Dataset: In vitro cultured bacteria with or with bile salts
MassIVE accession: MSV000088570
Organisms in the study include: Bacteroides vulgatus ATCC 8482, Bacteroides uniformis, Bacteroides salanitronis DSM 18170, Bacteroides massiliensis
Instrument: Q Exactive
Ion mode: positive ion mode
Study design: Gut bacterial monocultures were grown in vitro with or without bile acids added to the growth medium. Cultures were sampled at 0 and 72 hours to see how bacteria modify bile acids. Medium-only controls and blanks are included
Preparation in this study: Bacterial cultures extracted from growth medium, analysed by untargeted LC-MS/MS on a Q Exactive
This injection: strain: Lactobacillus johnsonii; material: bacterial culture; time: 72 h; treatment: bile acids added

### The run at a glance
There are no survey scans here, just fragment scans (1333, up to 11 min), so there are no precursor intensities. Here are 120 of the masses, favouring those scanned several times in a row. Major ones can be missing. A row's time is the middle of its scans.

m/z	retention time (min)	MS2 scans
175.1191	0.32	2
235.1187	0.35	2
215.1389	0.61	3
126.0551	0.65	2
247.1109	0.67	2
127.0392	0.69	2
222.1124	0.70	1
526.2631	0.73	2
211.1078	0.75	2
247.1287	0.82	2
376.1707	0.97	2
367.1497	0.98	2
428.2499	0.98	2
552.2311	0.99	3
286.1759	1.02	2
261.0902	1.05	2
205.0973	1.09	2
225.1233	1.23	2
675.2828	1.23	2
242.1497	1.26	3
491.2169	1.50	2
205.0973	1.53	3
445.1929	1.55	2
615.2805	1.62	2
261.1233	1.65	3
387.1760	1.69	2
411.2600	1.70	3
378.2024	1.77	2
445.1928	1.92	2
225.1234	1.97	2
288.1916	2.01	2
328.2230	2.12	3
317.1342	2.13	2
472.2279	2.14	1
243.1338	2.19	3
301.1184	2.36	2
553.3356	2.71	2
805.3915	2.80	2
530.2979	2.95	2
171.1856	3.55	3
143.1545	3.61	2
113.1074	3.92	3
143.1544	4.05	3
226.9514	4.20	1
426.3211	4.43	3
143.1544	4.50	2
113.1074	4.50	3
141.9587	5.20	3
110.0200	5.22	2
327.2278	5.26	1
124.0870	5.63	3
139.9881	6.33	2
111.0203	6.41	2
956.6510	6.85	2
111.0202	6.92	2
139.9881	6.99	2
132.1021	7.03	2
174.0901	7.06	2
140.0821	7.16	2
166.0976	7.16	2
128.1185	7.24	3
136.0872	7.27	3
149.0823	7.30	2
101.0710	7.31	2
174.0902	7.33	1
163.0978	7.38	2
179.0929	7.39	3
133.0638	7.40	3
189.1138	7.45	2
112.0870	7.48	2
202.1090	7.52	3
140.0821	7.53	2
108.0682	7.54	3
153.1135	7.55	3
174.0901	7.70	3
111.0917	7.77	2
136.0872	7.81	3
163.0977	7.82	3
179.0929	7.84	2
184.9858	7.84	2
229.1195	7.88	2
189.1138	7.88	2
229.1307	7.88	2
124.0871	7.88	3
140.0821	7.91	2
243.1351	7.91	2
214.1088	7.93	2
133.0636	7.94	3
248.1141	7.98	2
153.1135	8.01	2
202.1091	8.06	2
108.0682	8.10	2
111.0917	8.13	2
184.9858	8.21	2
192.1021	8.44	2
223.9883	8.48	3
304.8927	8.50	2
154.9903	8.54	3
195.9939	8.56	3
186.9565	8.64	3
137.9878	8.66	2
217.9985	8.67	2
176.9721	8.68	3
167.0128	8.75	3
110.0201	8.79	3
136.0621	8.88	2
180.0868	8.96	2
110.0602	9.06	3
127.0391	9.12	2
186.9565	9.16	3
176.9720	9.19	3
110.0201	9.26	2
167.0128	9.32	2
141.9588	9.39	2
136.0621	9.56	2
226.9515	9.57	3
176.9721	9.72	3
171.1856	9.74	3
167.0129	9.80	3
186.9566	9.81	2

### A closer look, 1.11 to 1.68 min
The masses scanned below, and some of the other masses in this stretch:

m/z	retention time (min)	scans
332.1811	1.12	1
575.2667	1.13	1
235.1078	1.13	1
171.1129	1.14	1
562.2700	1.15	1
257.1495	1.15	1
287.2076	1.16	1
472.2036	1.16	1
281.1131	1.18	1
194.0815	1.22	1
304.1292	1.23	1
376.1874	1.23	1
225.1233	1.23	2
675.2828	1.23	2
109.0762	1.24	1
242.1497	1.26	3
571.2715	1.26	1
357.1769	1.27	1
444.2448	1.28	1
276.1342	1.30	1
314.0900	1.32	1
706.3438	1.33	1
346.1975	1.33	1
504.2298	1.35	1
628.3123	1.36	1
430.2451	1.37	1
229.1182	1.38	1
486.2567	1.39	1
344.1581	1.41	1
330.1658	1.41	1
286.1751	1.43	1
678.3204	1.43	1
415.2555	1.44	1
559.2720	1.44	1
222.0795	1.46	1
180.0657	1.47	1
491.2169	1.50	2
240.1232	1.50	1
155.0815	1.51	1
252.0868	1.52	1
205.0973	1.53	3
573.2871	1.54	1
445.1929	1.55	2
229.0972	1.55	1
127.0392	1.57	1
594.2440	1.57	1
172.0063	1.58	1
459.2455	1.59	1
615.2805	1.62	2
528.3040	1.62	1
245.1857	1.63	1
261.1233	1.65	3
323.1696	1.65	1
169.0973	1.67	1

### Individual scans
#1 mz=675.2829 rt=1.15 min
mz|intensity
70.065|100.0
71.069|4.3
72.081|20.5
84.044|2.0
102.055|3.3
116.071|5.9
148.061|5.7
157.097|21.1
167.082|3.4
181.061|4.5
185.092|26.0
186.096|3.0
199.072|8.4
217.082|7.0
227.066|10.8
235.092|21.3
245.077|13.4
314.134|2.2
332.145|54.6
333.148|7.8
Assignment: Composition C27H43N6O14+; not identified further. (p = 0.92).
Assigned peaks:
70.065: C4H8N+
72.081: C4H10N+
116.071: C5H10NO2+
148.061: C5H10NO4+
157.097: C7H13N2O2+
181.061: C8H9N2O3+
185.092: C8H13N2O3+
199.072: C8H11N2O4+
217.082: C8H13N2O5+
227.066: C9H11N2O5+
235.092: C8H15N2O6+
245.077: C9H13N2O6+
332.145: C13H22N3O7+

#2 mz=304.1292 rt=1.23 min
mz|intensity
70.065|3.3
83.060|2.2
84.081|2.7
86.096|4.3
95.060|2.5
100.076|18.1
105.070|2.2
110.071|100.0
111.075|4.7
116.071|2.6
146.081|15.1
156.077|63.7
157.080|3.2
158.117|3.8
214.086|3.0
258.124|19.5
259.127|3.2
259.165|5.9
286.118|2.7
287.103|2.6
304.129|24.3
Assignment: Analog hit: a known compound | O=C(CCc1ccccc1)NC(Cc1cnc[nH]1)C(=O)O | [M+H]+ | delta +15.9949 | +O. Likely C15H17N3O4, observed as [M+H]+. Most simply an extra oxygen (hydroxylated or oxidized form), position undetermined. The formula is firmer than the structure.
Assigned peaks:
83.060: C4H7N2+
95.060: C5H7N2+
105.070: C8H9+
110.071: C5H8N3+
156.077: C6H10N3O2+
258.124: C14H16N3O2+
286.118: C15H16N3O3+
304.129: C15H18N3O4+ precursor

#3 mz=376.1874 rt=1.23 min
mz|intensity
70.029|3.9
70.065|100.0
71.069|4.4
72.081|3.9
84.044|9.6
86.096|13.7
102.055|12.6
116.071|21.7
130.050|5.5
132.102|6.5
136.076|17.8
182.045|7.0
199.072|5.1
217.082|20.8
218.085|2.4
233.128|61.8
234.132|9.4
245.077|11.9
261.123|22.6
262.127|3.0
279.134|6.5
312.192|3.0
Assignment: [M+H]+ of C19H25N3O5; a weak lead is Pro-Tyr-Pro, O=C(NC(Cc1ccc(O)cc1)C(=O)N1CCCC1C(=O)O)C1CCCN1 or something close to it. (p = 0.66).
Assigned peaks:
70.065: C4H8N+
84.044: C4H6NO+
86.096: C5H12N+
102.055: C4H8NO2+
116.071: C5H10NO2+
130.050: C5H8NO3+
132.102: C6H14NO2+
136.076: C8H10NO+
182.045: C8H8NO4+
199.072: C8H11N2O4+
217.082: C8H13N2O5+
233.128: C13H17N2O2+
261.123: C14H17N2O3+
279.134: C14H19N2O4+

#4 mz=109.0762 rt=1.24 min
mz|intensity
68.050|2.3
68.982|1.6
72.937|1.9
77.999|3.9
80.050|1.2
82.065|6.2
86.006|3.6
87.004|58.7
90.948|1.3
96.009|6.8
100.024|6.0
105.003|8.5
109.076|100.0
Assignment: Likely formula C6H8N2 ([M+H]+, ion C6H9N2+).

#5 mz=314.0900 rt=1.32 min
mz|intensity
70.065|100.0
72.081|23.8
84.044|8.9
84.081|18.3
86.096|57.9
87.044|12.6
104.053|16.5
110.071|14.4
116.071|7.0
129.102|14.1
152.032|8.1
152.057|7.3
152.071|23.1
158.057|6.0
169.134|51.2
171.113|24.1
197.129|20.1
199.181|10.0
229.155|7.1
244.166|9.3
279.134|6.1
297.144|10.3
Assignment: Composition C14H17KN3O3+; not identified further. (p = 0.95). Likely class: Carboxylic acids and derivatives. This ion alone may not settle the call.
Assigned peaks:
70.065: C4H8N+
72.081: C4H10N+
84.044: C4H6NO+
84.081: C5H10N+
86.096: C5H12N+
87.044: C4H7O2+
110.071: C5H8N3+
116.071: C5H10NO2+
129.102: C6H13N2O+
152.071: C8H10NO2+
171.113: C8H15N2O2+

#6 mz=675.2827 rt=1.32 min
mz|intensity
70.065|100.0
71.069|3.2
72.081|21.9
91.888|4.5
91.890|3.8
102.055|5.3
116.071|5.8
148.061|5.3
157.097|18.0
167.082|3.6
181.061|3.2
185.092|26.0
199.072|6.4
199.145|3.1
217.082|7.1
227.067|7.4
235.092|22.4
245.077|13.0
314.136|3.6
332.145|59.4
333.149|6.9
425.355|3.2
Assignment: Likely formula C27H42N6O14 ([M+H]+, ion C27H43N6O14+). (p = 0.91).
Ranked candidates for C27H42N6O14 [M+H]+:
CC(C)C(NC(=O)C(CC(=O)O)NC(=O)C(N)CCC(=O)O)C(=O)N1CCCC1C(=O)NC(CO)C(=O)NC(CCC(=O)O)C(=O)O (in silico): 0.10
something else: 0.90
Assigned peaks:
70.065: C4H8N+
72.081: C4H10N+
102.055: C4H8NO2+
116.071: C5H10NO2+
148.061: C5H10NO4+
157.097: C7H13N2O2+
185.092: C8H13N2O3+
217.082: C8H13N2O5+
235.092: C8H15N2O6+
245.077: C9H13N2O6+
332.145: C13H22N3O7+

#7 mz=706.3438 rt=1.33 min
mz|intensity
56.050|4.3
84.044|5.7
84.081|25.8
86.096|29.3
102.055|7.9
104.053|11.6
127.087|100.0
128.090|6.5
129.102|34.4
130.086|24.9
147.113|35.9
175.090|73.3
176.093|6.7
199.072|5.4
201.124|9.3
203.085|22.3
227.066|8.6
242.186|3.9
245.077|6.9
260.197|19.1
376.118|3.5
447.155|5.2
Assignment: Likely formula C29H51N7O11S ([M+H]+, ion C29H52N7O11S+). (p = 0.97). Likely class: Polypeptides.
Assigned peaks:
56.050: C3H6N+
84.044: C4H6NO+
84.081: C5H10N+
86.096: C5H12N+
102.055: C4H8NO2+
104.053: C4H10NS+
127.087: C6H11N2O+
129.102: C6H13N2O+
130.086: C6H12NO2+
147.113: C6H15N2O2+
175.090: C7H15N2OS+
199.072: C8H11N2O4+
201.124: C9H17N2O3+
227.066: C9H11N2O5+
245.077: C9H13N2O6+
260.197: C12H26N3O3+
447.155: C17H27N4O8S+

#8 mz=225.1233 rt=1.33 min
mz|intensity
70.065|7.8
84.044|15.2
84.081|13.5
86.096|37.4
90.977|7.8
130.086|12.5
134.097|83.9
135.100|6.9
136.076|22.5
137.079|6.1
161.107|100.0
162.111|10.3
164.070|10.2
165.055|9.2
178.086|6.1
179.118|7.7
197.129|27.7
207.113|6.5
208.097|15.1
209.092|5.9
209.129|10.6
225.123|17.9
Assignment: Likely formula C11H16N2O3 ([M+H]+, ion C11H17N2O3+). (p = 0.79).
Assigned peaks:
70.065: C4H8N+
84.044: C4H6NO+
84.081: C5H10N+
86.096: C5H12N+
130.086: C6H12NO2+
134.097: C9H12N+
136.076: C8H10NO+
161.107: C10H13N2+
164.070: C9H10NO2+
165.055: C9H9O3+
178.086: C10H12NO2+
179.118: C10H15N2O+
197.129: C10H17N2O2+
207.113: C11H15N2O2+
208.097: C11H14NO3+
209.092: C10H13N2O3+
225.123: C11H17N2O3+ precursor

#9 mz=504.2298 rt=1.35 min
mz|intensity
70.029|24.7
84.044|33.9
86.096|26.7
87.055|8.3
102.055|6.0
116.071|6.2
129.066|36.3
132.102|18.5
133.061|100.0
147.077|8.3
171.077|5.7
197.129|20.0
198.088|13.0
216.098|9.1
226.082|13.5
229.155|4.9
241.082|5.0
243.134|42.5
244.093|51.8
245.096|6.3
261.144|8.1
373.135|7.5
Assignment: Likely formula C20H33N5O10 ([M+H]+, ion C20H34N5O10+). (p = 0.99).
Assigned peaks:
70.029: C3H4NO+
84.044: C4H6NO+
86.096: C5H12N+
87.055: C3H7N2O+
102.055: C4H8NO2+
116.071: C5H10NO2+
129.066: C5H9N2O2+
132.102: C6H14NO2+
133.061: C4H9N2O3+
147.077: C5H11N2O3+
171.077: C7H11N2O3+
197.129: C10H17N2O2+
198.088: C8H12N3O3+
216.098: C8H14N3O4+
226.082: C9H12N3O4+
229.155: C11H21N2O3+
241.082: C10H13N2O5+
243.134: C11H19N2O4+
244.093: C9H14N3O5+
261.144: C11H21N2O5+
373.135: C14H21N4O8+

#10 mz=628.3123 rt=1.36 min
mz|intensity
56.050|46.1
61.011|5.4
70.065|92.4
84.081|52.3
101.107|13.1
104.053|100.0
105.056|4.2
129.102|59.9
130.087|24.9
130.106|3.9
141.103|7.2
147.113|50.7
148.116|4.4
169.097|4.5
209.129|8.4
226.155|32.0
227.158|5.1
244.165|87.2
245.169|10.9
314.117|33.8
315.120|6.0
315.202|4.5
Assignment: Composition C27H46N7O8S+; not identified further. (p = 0.91). Likely class: Polypeptides.
Assigned peaks:
56.050: C3H6N+
61.011: C2H5S+
70.065: C4H8N+
84.081: C5H10N+
101.107: C5H13N2+
104.053: C4H10NS+
129.102: C6H13N2O+
130.087: C6H12NO2+
141.103: C7H13N2O+
147.113: C6H15N2O2+
169.097: C8H13N2O2+
209.129: C11H17N2O2+
226.155: C11H20N3O2+
244.165: C11H22N3O3+
315.202: C14H27N4O4+

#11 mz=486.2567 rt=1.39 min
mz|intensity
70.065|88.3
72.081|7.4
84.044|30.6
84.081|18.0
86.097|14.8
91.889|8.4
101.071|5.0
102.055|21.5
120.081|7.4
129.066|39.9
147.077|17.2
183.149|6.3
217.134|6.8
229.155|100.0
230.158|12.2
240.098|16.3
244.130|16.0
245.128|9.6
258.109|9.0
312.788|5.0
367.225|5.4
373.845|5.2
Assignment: Likely formula C21H35N5O8 ([M+H]+, ion C21H36N5O8+). (p = 0.97).
Ranked candidates for C21H35N5O8 [M+H]+:
CC(C)CC(NC(=O)C1CCCN1C(=O)C(CCC(N)=O)NC(=O)C(N)CCC(=O)O)C(=O)O (in silico): 0.06
CCC(C)C(NC(=O)C1CCCN1C(=O)C(CCC(N)=O)NC(=O)C(N)CCC(=O)O)C(=O)O (in silico): 0.05
something else: 0.89
Assigned peaks:
70.065: C4H8N+
72.081: C4H10N+
84.044: C4H6NO+
84.081: C5H10N+
86.097: C5H12N+
101.071: C4H9N2O+
102.055: C4H8NO2+
120.081: C8H10N+
129.066: C5H9N2O2+
147.077: C5H11N2O3+
183.149: C10H19N2O+
217.134: C13H17N2O+
229.155: C11H21N2O3+
240.098: C10H14N3O4+
244.130: C10H18N3O4+
245.128: C14H17N2O2+
258.109: C10H16N3O5+

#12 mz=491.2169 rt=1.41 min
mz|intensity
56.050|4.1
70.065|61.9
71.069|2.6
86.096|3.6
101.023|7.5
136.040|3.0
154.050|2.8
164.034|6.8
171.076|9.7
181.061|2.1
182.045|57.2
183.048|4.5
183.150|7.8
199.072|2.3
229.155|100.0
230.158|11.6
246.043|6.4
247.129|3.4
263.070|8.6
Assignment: Composition C20H35N4O8S+; not identified further. (p = 1.00). Likely class: Polypeptides.
Assigned peaks:
56.050: C3H6N+
70.065: C4H8N+
101.023: C4H5O3+
164.034: C8H6NO3+
171.076: C7H11N2O3+
182.045: C8H8NO4+
183.150: C10H19N2O+
229.155: C11H21N2O3+
246.043: C9H12NO5S+

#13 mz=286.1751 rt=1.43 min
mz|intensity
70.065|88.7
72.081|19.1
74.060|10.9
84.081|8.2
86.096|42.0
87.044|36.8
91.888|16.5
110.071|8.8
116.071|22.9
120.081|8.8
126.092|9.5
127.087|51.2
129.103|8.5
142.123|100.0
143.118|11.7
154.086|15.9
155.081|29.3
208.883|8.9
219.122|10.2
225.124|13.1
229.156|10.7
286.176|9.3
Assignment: Likely formula C13H23N3O4 ([M+H]+, ion C13H24N3O4+). (p = 0.97).
Assigned peaks:
70.065: C4H8N+
72.081: C4H10N+
74.060: C3H8NO+
84.081: C5H10N+
86.096: C5H12N+
87.044: C4H7O2+
110.071: C5H8N3+
116.071: C5H10NO2+
120.081: C8H10N+
126.092: C7H12NO+
127.087: C6H11N2O+
129.103: C6H13N2O+
142.123: C8H16NO+
143.118: C7H15N2O+
154.086: C8H12NO2+
155.081: C7H11N2O2+
225.124: C11H17N2O3+
286.176: C13H24N3O4+ precursor

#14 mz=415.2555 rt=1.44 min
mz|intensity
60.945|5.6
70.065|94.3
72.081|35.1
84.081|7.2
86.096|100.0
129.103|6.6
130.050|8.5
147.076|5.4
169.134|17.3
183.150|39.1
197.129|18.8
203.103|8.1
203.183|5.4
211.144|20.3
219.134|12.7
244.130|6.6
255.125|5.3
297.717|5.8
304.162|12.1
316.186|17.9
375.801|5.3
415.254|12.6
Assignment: Likely formula C19H34N4O6 ([M+H]+, ion C19H35N4O6+). (p = 0.95). Likely class: Polypeptides.
Ranked candidates for C19H34N4O6 [M+H]+:
CC(C)CC(NC(=O)C1CCCN1C(=O)C(N)C(C)C)C(=O)NC(CO)C(=O)O (in silico): 0.08
CCC(C)C(NC(=O)C1CCCN1C(=O)C(N)C(C)C)C(=O)NC(CO)C(=O)O (in silico): 0.06
something else: 0.86
Assigned peaks:
70.065: C4H8N+
72.081: C4H10N+
84.081: C5H10N+
86.096: C5H12N+
129.103: C6H13N2O+
130.050: C5H8NO3+
147.076: C5H11N2O3+
169.134: C9H17N2O+
183.150: C10H19N2O+
197.129: C10H17N2O2+
203.103: C8H15N2O4+
211.144: C11H19N2O2+
219.134: C9H19N2O4+
244.130: C10H18N3O4+
316.186: C14H26N3O5+
415.254: C19H35N4O6+ precursor

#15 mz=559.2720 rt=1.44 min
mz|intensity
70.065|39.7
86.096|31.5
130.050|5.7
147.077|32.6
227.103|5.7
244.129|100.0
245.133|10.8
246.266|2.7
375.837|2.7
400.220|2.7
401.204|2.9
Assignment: Composition C23H39N6O10+; not identified further. (p = 0.98). Likely class: Polypeptides.
Assigned peaks:
70.065: C4H8N+
86.096: C5H12N+
130.050: C5H8NO3+
147.077: C5H11N2O3+
227.103: C10H15N2O4+
244.129: C10H18N3O4+

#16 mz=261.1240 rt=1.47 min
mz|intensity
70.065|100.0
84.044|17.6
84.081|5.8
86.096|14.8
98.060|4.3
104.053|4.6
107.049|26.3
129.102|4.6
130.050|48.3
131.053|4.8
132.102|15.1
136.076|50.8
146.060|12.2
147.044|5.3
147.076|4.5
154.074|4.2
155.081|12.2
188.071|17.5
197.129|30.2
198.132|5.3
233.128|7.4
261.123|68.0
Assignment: [M+H]+ of C14H16N2O3: cyclo(tyrosyl-prolyl), O=C1NC(Cc2ccc(O)cc2)C(=O)N2CCCC12, or an isomer much like it. (p = 1.00). Likely class: Carboxylic acids and derivatives.
Assigned peaks:
70.065: C4H8N+
84.044: C4H6NO+
84.081: C5H10N+
86.096: C5H12N+
98.060: C5H8NO+
107.049: C7H7O+
129.102: C6H13N2O+
130.050: C5H8NO3+
136.076: C8H10NO+
146.060: C9H8NO+
147.044: C9H7O2+
147.076: C5H11N2O3+
155.081: C7H11N2O2+
188.071: C11H10NO2+
233.128: C13H17N2O2+
261.123: C14H17N2O3+ precursor

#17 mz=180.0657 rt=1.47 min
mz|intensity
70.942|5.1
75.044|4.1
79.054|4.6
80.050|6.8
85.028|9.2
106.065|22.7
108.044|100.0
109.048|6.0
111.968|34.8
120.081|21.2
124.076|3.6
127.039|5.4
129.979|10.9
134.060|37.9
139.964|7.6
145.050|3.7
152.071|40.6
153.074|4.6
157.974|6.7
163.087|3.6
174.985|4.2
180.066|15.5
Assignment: Composition C9H10NO3+; not identified further. (p = 0.99).
Ranked candidates:
2-[2-formyl-5-(hydroxymethyl)pyrrol-1-yl]propanoic acid, CC(C(=O)O)n1c(C=O)ccc1CO as [M+H-H2O]+ (in silico): 0.12
CC1C(=O)OCc2ccc(C=O)n21 as [M+H]+: 0.08
something else: 0.80
Assigned peaks:
75.044: C3H7O2+
79.054: C6H7+
80.050: C5H6N+
85.028: C4H5O2+
106.065: C7H8N+
108.044: C6H6NO+
127.039: C6H7O3+
134.060: C8H8NO+
152.071: C8H10NO2+
180.066: C9H10NO3+ precursor

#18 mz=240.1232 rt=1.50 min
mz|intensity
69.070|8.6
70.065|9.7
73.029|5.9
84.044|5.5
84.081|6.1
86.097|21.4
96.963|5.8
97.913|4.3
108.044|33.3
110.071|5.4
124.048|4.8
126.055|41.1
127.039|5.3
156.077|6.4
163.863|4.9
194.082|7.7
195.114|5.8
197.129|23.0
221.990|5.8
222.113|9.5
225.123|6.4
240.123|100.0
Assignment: Composition C12H18NO4+; not identified further. (p = 0.93).
Assigned peaks:
69.070: C5H9+
70.065: C4H8N+
73.029: C3H5O2+
84.044: C4H6NO+
84.081: C5H10N+
86.097: C5H12N+
108.044: C6H6NO+
126.055: C6H8NO2+
127.039: C6H7O3+
194.082: C10H12NO3+
222.113: C12H16NO3+
240.123: C12H18NO4+ precursor

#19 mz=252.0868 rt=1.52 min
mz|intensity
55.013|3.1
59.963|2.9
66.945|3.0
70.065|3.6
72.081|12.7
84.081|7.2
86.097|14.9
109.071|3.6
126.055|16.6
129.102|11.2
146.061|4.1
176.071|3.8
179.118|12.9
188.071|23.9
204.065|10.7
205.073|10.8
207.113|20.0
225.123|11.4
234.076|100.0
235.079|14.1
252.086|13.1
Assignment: Likely formula C12H13NO5 ([M+H]+, ion C12H14NO5+). (p = 0.87).
Ranked candidates for C12H13NO5 [M+H]+:
2,3-bis(hydroxymethyl)-5-methoxy-1-methylindole-4,7-dione, COC1=CC(=O)c2c(c(CO)c(CO)n2C)C1=O: 0.10
2-(1,3-benzoxazol-2-yl)-5-(hydroxymethyl)oxolane-3,4-diol, OCC1OC(c2nc3ccccc3o2)C(O)C1O: 0.04
something else: 0.86
Assigned peaks:
72.081: C4H10N+
84.081: C5H10N+
126.055: C6H8NO2+
146.061: C9H8NO+
188.071: C11H10NO2+
204.065: C11H10NO3+
205.073: C11H11NO3+•
234.076: C12H12NO4+
252.086: C12H14NO5+ precursor

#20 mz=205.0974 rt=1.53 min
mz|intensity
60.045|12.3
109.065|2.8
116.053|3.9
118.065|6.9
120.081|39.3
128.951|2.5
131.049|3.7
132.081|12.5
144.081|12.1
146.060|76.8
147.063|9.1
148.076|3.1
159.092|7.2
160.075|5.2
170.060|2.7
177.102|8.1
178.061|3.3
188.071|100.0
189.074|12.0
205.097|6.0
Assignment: Formula C11H12N2O2, ion [M+H]+. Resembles Tryptophan (NC(Cc1c[nH]c2ccccc12)C(=O)O) but not peak for peak; possibly an isomer. Ambiguous: O=C(O)CNCc1c[nH]c2ccccc12 fits too. (Organoheterocyclic compounds / Indoles and derivatives).
Assigned peaks:
118.065: C8H8N+
132.081: C9H10N+
144.081: C10H10N+
146.060: C9H8NO+
159.092: C10H11N2+
160.075: C10H10NO+
170.060: C11H8NO+
188.071: C11H10NO2+
205.097: C11H13N2O2+ precursor

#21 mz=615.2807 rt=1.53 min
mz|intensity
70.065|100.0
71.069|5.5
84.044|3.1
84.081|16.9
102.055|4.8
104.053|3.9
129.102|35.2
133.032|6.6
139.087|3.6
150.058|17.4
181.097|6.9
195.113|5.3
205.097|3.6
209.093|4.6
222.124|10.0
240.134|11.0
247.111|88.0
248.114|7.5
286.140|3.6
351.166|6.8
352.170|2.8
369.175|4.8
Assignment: Likely formula C26H42N6O9S ([M+H]+, ion C26H43N6O9S+). (p = 0.96). Likely class: Polypeptides.
Ranked candidates for C26H42N6O9S [M+H]+:
CSCCC(NC(=O)C1CCCN1C(=O)C(CCC(=O)O)NC(=O)C(CCCCN)NC(=O)C1CCC(=O)N1)C(=O)O (in silico): 0.21
something else: 0.79
Assigned peaks:
70.065: C4H8N+
84.081: C5H10N+
102.055: C4H8NO2+
129.102: C6H13N2O+
133.032: C5H9O2S+
150.058: C5H12NO2S+
181.097: C9H13N2O2+
195.113: C10H15N2O2+
209.093: C10H13N2O3+
222.124: C11H16N3O2+
240.134: C11H18N3O3+

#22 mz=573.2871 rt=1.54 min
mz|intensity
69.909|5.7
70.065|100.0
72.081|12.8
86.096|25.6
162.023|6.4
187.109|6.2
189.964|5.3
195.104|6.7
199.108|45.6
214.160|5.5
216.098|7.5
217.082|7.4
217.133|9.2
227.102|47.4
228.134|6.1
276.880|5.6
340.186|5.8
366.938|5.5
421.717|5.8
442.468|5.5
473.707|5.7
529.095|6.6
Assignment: Likely formula C24H40N6O10 ([M+H]+, ion C24H41N6O10+). (p = 0.96). Likely class: Polypeptides.
Ranked candidates for C24H40N6O10 [M+H]+:
CC(C)CC(NC(=O)C(CCC(=O)O)NC(=O)C1CCCN1)C(=O)NC(CC(N)=O)C(=O)NC(C(=O)O)C(C)O (in silico): 0.09
CCC(C)C(NC(=O)C(CCC(=O)O)NC(=O)C1CCCN1)C(=O)NC(CC(N)=O)C(=O)NC(C(=O)O)C(C)O (in silico): 0.03
something else: 0.88
Assigned peaks:
70.065: C4H8N+
72.081: C4H10N+
86.096: C5H12N+
187.109: C8H15N2O3+
199.108: C9H15N2O3+
214.160: C15H20N+
216.098: C8H14N3O4+
217.082: C8H13N2O5+
217.133: C13H17N2O+
227.102: C10H15N2O4+
228.134: C10H18N3O3+
340.186: C16H26N3O5+

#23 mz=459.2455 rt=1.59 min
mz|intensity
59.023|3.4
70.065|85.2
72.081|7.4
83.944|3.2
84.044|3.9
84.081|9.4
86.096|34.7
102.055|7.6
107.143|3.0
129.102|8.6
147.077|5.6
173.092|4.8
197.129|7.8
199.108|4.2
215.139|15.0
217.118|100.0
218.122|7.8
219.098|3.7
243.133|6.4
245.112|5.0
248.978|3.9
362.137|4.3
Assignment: Likely formula C20H34N4O8 ([M+H]+, ion C20H35N4O8+). (p = 0.97). Likely class: Polypeptides.
Ranked candidates for C20H34N4O8 [M+H]+:
CCC(C)C(NC(=O)C(N)CCC(=O)O)C(=O)N1CCCC1C(=O)NC(C(=O)O)C(C)O (in silico): 0.16
something else: 0.84
Assigned peaks:
70.065: C4H8N+
72.081: C4H10N+
84.081: C5H10N+
86.096: C5H12N+
102.055: C4H8NO2+
129.102: C6H13N2O+
147.077: C5H11N2O3+
173.092: C7H13N2O3+
197.129: C10H17N2O2+
199.108: C9H15N2O3+
215.139: C10H19N2O3+
217.118: C9H17N2O4+
243.133: C11H19N2O4+
245.112: C10H17N2O5+

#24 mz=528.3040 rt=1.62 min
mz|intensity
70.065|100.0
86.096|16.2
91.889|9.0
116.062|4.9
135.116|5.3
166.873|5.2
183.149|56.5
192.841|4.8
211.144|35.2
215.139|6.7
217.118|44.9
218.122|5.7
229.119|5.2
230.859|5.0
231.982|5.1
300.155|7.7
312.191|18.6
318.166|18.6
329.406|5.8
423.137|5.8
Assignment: Likely formula C24H41N5O8 ([M+H]+, ion C24H42N5O8+). (p = 0.95). Likely class: Polypeptides.
Ranked candidates for C24H41N5O8 [M+H]+:
CCC(C)C(NC(=O)C1CCCN1)C(=O)NC(C(=O)N1CCCC1C(=O)NC(C(=O)O)C(C)O)C(C)O (in silico): 0.07
CC(C)CC(NC(=O)C1CCCN1)C(=O)NC(C(=O)N1CCCC1C(=O)NC(C(=O)O)C(C)O)C(C)O (in silico): 0.03
something else: 0.90
Assigned peaks:
70.065: C4H8N+
86.096: C5H12N+
135.116: C10H15+
183.149: C10H19N2O+
211.144: C11H19N2O2+
215.139: C10H19N2O3+
217.118: C9H17N2O4+
229.119: C10H17N2O4+
300.155: C13H22N3O5+
312.191: C15H26N3O4+
318.166: C13H24N3O6+

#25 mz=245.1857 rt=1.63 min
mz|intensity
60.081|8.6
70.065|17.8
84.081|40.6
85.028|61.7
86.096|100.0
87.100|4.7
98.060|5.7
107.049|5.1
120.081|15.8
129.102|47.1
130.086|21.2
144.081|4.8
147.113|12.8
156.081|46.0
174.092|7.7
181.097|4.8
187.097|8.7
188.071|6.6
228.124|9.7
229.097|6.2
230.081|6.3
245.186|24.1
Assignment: Likely formula C12H24N2O3 ([M+H]+, ion C12H25N2O3+). (p = 0.82). Likely class: Carboxylic acids and derivatives.
Assigned peaks:
60.081: C3H10N+
70.065: C4H8N+
84.081: C5H10N+
85.028: C4H5O2+
86.096: C5H12N+
98.060: C5H8NO+
107.049: C7H7O+
120.081: C8H10N+
129.102: C6H13N2O+
130.086: C6H12NO2+
147.113: C6H15N2O2+
245.186: C12H25N2O3+ precursor

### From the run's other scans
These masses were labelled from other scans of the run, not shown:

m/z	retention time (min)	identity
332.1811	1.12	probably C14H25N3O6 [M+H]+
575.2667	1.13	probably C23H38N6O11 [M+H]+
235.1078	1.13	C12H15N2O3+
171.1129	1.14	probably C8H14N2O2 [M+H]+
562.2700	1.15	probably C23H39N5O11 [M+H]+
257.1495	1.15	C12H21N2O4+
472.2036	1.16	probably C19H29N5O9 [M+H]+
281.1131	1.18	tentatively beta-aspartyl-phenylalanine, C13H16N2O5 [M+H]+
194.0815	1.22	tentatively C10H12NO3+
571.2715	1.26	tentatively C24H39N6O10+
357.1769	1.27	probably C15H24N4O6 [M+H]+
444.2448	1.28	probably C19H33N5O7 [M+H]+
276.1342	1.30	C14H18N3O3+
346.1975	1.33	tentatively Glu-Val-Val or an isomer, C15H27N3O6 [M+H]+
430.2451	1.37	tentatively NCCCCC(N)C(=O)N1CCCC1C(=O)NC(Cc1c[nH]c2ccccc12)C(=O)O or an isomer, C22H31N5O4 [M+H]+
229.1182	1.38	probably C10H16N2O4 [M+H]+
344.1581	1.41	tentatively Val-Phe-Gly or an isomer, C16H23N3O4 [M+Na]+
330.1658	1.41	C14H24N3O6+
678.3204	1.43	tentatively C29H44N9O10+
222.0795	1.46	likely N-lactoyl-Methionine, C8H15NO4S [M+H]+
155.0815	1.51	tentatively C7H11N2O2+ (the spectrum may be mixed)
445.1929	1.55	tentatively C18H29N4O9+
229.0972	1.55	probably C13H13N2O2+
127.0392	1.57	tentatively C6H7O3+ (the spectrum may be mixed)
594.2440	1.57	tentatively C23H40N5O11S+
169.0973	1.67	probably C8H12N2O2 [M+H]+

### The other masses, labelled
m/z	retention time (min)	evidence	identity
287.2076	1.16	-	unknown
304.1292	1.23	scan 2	probably C15H17N3O4 [M+H]+
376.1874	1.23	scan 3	tentatively Pro-Tyr-Pro or an isomer, C19H25N3O5 [M+H]+
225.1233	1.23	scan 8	probably C11H16N2O3 [M+H]+
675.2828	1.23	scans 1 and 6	probably C27H42N6O14 [M+H]+
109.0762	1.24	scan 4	probably C6H8N2 [M+H]+
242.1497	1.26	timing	probably [M+NH4]+ of the molecule that gives 225.1233 (C11H16N2O3)
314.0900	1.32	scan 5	probably C14H17KN3O3+
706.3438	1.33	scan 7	probably C29H51N7O11S [M+H]+
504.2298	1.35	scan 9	probably C20H33N5O10 [M+H]+
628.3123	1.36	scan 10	C27H46N7O8S+
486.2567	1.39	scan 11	probably C21H35N5O8 [M+H]+
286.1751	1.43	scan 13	probably C13H23N3O4 [M+H]+
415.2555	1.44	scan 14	probably C19H34N4O6 [M+H]+
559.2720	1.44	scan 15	C23H39N6O10+
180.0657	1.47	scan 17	C9H10NO3+
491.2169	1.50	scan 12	C20H35N4O8S+
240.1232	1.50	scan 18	C12H18NO4+
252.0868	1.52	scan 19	probably C12H13NO5 [M+H]+
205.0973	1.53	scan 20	tentatively Tryptophan or an isomer, C11H12N2O2 [M+H]+
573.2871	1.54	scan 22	probably C24H40N6O10 [M+H]+
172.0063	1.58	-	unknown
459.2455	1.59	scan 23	probably C20H34N4O8 [M+H]+
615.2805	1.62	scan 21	probably C26H42N6O9S [M+H]+
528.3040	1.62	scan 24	probably C24H41N5O8 [M+H]+
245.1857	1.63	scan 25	probably C12H24N2O3 [M+H]+
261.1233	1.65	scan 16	cyclo(tyrosyl-prolyl) or an isomer, C14H16N2O3 [M+H]+
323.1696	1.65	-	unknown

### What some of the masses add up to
- At 1.23 min, 2 masses probably come from one molecule, C11H16N2O3: 225.1233 [M+H]+ and 242.1497 [M+NH4]+.